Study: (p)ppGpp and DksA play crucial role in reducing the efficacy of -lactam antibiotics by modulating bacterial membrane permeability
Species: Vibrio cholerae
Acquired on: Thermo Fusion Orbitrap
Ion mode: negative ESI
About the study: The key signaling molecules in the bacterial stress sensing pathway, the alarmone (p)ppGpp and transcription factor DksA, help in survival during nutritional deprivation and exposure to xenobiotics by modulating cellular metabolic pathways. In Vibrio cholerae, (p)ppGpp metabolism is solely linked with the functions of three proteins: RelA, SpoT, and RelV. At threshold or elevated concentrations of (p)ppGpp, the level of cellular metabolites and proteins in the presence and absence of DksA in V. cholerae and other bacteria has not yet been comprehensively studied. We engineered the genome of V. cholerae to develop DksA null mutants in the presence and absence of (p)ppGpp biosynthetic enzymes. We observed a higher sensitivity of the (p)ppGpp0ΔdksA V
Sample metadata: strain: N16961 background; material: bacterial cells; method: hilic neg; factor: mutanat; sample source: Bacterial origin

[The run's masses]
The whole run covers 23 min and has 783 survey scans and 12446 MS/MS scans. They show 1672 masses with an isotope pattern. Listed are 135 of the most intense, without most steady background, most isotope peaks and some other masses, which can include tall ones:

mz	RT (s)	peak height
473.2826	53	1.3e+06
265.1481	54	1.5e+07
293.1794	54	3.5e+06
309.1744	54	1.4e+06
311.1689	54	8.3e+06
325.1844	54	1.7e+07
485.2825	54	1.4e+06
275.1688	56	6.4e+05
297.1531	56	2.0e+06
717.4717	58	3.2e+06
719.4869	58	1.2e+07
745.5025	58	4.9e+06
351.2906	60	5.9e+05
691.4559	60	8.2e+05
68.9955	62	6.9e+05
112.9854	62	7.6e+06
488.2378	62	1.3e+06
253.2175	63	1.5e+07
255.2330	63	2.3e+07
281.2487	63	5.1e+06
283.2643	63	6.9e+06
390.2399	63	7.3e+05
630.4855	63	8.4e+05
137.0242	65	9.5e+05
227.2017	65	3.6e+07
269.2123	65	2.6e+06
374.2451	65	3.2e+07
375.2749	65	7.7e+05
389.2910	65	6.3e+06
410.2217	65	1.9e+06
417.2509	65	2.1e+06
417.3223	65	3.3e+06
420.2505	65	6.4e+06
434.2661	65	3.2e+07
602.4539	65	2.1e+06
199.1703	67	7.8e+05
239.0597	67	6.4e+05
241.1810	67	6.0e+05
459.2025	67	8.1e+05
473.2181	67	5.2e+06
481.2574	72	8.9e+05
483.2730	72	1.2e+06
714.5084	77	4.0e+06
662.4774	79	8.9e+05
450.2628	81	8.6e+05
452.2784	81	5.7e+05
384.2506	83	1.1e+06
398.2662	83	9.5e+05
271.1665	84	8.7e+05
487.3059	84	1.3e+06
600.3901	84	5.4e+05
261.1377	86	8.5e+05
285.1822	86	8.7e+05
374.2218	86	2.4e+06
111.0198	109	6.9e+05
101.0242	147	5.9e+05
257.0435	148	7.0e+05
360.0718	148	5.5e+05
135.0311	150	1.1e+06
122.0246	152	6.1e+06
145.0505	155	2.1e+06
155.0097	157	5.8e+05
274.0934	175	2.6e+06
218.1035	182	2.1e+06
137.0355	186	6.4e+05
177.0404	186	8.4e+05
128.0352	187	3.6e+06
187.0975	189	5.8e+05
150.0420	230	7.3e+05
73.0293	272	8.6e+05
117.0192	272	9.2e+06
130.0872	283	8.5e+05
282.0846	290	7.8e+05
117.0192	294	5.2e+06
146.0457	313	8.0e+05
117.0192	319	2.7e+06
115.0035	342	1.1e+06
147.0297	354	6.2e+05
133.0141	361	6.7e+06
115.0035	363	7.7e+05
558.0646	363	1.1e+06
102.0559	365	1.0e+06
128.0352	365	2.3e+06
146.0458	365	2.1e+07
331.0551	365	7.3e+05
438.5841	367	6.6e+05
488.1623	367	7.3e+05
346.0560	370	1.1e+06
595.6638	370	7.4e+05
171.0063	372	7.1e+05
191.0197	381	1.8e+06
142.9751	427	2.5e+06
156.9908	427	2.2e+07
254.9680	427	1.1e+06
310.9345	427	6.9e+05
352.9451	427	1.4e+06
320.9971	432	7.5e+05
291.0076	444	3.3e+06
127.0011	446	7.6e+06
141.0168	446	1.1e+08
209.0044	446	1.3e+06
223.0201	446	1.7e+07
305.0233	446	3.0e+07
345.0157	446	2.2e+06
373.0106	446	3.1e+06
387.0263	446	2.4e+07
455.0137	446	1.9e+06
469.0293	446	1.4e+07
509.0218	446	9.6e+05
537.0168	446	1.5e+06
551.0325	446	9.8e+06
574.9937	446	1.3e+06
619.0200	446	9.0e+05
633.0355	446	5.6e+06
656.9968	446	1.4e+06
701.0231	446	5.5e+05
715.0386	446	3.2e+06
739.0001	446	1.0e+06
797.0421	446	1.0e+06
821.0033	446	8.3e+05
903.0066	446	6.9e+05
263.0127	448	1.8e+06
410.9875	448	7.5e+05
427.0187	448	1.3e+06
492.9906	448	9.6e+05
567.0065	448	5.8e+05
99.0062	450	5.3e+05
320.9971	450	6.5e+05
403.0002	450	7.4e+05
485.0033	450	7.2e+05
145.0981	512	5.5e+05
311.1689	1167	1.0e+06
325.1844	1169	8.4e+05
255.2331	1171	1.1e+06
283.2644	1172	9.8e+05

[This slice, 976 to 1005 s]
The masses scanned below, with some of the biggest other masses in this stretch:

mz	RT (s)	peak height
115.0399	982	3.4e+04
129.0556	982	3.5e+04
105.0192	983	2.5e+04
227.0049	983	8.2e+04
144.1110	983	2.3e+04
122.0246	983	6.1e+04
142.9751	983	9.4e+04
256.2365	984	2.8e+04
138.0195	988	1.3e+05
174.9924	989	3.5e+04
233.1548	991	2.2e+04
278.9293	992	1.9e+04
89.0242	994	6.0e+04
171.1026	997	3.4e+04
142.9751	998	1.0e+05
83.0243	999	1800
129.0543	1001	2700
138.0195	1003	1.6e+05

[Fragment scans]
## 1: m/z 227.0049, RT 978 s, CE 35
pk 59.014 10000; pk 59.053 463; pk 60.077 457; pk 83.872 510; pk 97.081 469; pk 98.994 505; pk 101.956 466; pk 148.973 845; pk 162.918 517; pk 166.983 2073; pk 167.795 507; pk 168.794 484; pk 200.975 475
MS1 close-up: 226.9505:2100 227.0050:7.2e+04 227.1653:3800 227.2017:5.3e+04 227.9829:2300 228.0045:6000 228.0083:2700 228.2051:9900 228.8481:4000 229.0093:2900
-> Losses from the precursor: C2H4O2 to 166.983.

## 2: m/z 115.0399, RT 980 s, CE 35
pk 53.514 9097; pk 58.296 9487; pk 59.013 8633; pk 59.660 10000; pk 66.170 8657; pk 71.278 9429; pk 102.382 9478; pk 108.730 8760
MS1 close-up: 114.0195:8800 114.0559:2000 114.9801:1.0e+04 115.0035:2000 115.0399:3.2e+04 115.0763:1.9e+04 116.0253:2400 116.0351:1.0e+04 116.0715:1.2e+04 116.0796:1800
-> Ion formula C5H7O3-; adduct and structure open. A better scan would help confirm this. Some main peaks are unassigned, so the spectrum may be mixed. The spectrum may be mixed.

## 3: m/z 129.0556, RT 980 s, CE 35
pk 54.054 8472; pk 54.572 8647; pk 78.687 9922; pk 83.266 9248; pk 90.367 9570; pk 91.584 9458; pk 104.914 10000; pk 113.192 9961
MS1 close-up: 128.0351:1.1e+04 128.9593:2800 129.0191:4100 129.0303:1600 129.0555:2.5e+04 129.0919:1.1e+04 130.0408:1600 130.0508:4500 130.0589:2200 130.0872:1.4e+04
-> Ion formula C6H9O3-; adduct and structure open. A better scan would help confirm this. Some main peaks are unassigned, so the spectrum may be mixed.

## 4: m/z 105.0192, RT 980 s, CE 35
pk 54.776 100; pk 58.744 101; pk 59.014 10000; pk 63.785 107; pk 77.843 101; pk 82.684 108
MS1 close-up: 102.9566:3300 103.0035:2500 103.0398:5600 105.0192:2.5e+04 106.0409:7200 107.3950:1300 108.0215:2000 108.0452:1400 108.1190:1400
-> Ion formula C3H5O4-; adduct and structure open. A better scan would help confirm this.
Fragment ions: 59.014 C2H3O2-

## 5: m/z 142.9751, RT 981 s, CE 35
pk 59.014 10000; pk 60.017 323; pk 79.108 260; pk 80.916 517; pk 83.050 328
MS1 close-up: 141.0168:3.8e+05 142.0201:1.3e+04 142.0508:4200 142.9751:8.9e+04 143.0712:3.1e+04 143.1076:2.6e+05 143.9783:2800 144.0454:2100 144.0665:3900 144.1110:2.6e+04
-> Best ion formula, uncertain: C2H4ClO5-. Another ion of the same compound would help confirm this. The spectrum may be mixed.

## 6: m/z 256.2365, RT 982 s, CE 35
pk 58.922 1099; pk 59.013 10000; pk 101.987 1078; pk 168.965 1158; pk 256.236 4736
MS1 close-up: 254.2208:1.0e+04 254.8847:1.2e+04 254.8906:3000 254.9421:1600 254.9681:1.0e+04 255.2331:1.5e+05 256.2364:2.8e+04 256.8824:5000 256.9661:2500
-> Ion formula C16H31O2-; adduct and structure open. What was isolated is the M+1 isotope of that ion.

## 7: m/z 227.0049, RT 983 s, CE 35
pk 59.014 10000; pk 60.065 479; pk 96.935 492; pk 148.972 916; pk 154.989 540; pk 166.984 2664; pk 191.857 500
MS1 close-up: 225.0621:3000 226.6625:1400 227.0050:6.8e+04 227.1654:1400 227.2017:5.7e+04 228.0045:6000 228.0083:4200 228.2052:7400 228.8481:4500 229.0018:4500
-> Losses from the precursor: C2H4O2 to 166.984. Ranked ion formulas (unconfirmed): C6H11O5S2- 0.38.

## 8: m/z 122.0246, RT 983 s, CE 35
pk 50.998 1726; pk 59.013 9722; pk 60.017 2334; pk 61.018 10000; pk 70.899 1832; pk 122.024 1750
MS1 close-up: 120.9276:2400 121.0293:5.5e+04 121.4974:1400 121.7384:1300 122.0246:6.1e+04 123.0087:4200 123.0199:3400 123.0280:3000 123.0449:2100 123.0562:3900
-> Ion formula C6H4NO2-; adduct and structure open. A better scan would help confirm this.

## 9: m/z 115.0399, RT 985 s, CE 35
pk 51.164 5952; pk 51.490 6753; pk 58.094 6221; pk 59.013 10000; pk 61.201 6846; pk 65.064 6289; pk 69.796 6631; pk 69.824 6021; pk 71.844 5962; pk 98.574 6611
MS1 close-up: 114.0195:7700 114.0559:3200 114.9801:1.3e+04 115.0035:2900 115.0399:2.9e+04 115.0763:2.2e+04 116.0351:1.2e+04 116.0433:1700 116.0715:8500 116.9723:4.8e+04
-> Ion formula C5H7O3-; adduct and structure open. A better scan would help confirm this. Some main peaks are unassigned, so the spectrum may be mixed. The spectrum may be mixed.

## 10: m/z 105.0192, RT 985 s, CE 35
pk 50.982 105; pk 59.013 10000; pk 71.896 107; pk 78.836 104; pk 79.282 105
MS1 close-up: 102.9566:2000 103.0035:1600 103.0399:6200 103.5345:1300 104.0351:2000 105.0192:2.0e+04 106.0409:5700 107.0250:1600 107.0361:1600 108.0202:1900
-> Best ion formula, uncertain: C3H5O4-.
Fragment ions: 59.013 C2H3O2-

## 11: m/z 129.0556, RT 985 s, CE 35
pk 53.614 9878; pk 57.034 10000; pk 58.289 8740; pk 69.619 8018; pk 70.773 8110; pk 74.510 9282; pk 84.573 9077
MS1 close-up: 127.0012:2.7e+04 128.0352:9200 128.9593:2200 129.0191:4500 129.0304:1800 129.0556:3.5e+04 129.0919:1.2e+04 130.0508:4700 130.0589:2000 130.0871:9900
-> Ion formula C6H9O3-; adduct and structure open. A better scan would help confirm this. Some main peaks are unassigned, so the spectrum may be mixed.

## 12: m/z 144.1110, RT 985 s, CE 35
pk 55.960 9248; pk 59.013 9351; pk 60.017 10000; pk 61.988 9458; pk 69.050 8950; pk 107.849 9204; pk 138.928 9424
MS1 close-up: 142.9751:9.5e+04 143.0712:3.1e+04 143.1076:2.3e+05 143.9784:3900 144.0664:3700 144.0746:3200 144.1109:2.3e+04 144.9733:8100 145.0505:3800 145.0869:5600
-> Best ion formula, uncertain: C8H15O2-. What was isolated is the M+1 isotope of that ion.

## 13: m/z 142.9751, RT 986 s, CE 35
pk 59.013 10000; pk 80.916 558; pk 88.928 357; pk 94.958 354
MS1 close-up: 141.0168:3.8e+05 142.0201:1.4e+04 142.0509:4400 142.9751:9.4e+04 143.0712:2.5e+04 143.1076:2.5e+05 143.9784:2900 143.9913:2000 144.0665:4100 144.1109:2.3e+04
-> Best ion formula, uncertain: C2H4ClO5-. Another ion of the same compound would help confirm this. The spectrum may be mixed.

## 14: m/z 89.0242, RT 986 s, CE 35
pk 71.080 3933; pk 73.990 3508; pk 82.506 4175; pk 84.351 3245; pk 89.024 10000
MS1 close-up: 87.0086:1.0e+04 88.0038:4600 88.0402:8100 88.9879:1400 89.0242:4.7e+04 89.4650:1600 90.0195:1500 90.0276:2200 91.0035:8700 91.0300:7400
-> Ion formula C3H5O3-; adduct and structure open. A better scan would help confirm this. Some main peaks are unassigned, so the spectrum may be mixed.

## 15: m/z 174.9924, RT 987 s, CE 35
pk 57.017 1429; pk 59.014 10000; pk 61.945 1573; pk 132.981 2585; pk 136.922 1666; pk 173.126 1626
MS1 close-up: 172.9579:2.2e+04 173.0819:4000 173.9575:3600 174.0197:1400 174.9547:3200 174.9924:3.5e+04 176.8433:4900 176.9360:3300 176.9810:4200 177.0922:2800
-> Losses from the precursor: C2H2O to 132.981.

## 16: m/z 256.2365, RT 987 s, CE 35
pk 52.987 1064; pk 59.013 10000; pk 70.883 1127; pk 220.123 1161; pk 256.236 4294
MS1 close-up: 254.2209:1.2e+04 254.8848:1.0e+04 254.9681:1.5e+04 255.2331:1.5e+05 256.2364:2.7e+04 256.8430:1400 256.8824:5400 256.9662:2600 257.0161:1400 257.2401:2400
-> Likely formula C16H32O2 ([M-H]-, ion C16H31O2-). What was isolated is the M+1 isotope of that ion.

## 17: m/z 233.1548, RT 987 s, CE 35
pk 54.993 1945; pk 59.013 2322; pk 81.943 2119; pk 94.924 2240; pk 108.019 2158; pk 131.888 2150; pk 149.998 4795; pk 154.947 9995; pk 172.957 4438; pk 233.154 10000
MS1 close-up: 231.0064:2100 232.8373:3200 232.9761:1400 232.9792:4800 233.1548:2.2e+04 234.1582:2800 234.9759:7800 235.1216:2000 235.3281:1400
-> Best ion formula, uncertain: C15H21O2-. A better scan would help confirm this. Some main peaks are unassigned, so the spectrum may be mixed.

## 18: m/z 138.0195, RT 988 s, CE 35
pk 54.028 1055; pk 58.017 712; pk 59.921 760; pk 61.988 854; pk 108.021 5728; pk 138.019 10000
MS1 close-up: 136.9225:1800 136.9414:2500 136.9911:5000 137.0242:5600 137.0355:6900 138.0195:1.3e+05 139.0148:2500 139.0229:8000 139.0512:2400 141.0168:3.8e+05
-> Ion formula C6H4NO3-; adduct and structure open.

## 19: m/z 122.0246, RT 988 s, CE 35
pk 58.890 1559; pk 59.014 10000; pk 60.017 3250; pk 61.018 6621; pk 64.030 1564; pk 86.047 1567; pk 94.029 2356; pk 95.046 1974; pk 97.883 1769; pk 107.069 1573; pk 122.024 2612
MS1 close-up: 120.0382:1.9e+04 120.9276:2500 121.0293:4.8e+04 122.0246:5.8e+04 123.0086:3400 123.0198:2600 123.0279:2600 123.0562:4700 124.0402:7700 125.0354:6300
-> Likely formula C6H5NO2 ([M-H]-, ion C6H4NO2-).

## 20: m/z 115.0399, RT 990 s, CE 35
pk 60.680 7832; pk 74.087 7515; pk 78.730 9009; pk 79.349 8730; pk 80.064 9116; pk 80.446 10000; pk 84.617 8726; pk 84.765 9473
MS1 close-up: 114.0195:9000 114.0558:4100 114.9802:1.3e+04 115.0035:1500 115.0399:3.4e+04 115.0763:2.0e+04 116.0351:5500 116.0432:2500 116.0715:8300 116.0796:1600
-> Best ion formula, uncertain: C5H7O3-. A better scan would help confirm this. Some main peaks are unassigned, so the spectrum may be mixed. The spectrum may be mixed.

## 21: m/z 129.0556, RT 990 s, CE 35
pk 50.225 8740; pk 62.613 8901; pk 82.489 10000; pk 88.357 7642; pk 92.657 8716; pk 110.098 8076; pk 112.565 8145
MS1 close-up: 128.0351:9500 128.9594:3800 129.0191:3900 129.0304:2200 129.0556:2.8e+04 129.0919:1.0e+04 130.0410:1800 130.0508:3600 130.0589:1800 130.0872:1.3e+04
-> Ion formula C6H9O3-; adduct and structure open. A better scan would help confirm this. Some main peaks are unassigned, so the spectrum may be mixed.

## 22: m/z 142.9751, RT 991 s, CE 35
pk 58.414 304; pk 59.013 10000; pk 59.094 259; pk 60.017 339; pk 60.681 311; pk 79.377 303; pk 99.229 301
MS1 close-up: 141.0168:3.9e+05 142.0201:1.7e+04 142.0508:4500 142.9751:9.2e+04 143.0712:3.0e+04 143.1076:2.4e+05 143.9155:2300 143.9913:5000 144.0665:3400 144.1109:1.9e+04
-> Best ion formula, uncertain: C2H4ClO5-. Another ion of the same compound would help confirm this. The spectrum may be mixed.

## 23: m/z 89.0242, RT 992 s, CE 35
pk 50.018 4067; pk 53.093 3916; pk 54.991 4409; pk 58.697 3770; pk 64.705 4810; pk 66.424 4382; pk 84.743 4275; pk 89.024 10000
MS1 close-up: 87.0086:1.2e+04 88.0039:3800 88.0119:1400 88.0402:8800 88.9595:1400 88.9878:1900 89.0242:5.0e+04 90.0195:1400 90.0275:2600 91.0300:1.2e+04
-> Ion formula C3H5O3-; adduct and structure open. A better scan would help confirm this. Some main peaks are unassigned, so the spectrum may be mixed.

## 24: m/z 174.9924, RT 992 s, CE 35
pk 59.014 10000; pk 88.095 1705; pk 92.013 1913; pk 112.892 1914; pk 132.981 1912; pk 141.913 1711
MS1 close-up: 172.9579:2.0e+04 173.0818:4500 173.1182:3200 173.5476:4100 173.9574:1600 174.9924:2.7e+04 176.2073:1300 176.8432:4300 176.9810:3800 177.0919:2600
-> Losses from the precursor: C2H2O to 132.981.

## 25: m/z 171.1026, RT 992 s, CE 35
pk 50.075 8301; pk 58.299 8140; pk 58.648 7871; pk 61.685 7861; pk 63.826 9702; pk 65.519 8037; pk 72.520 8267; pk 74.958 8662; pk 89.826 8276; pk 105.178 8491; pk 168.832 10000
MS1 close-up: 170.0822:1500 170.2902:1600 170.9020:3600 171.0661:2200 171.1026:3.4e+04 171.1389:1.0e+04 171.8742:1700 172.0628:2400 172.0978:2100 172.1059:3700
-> Ion formula C9H15O3-; adduct and structure open. A better scan would help confirm this. Some main peaks are unassigned, so the spectrum may be mixed.

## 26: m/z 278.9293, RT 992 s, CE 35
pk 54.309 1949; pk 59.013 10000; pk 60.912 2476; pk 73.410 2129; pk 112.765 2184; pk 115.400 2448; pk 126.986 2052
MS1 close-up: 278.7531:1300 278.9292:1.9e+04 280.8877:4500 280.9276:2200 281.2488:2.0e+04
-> Reads as salt cluster ion (C4H6O8ClNaK-). A better scan would help confirm this.

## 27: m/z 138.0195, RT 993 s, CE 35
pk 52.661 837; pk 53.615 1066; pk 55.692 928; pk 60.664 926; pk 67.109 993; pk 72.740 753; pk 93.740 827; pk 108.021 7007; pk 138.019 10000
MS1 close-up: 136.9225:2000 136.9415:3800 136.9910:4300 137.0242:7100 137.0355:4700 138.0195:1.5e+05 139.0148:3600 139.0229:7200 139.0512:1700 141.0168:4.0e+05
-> Ion formula C6H4NO3-; adduct and structure open. A better scan would help confirm this.

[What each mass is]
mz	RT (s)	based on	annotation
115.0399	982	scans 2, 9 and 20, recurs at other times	probably C5H7O3- (the spectrum may be mixed) (perhaps background, or a peak's tail)
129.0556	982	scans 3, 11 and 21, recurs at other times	probably C6H9O3- (the spectrum may be mixed) (perhaps background, or a peak's tail)
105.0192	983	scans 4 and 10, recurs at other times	probably C3H5O4- (perhaps background, or a peak's tail)
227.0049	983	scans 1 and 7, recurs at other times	unlabelled (perhaps background, or a peak's tail)
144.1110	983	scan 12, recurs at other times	perhaps an isotope peak of C8H15O2- (perhaps background, or a peak's tail)
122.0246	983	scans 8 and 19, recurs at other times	probably C6H5NO2 [M-H]- (perhaps background, or a peak's tail)
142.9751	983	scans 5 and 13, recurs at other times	tentatively C2H4ClO5- (the spectrum may be mixed) (perhaps background, or a peak's tail)
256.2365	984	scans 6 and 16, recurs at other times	perhaps an isotope peak of C16H31O2- (perhaps background, or a peak's tail)
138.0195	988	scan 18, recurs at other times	probably C6H4NO3- (perhaps background, or a peak's tail)
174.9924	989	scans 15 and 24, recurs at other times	unlabelled (perhaps background, or a peak's tail)
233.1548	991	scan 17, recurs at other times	tentatively C15H21O2- (the spectrum may be mixed) (perhaps background, or a peak's tail)
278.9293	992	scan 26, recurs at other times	probably a salt cluster ion (perhaps background, or a peak's tail)
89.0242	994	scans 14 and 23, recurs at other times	probably C3H5O3- (the spectrum may be mixed) (perhaps background, or a peak's tail)
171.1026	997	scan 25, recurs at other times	probably C9H15O3- (the spectrum may be mixed) (perhaps background, or a peak's tail)
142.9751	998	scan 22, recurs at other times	tentatively C2H4ClO5- (the spectrum may be mixed) (perhaps background, or a peak's tail)
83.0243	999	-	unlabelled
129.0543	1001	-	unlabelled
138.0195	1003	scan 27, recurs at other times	probably C6H4NO3- (perhaps background, or a peak's tail)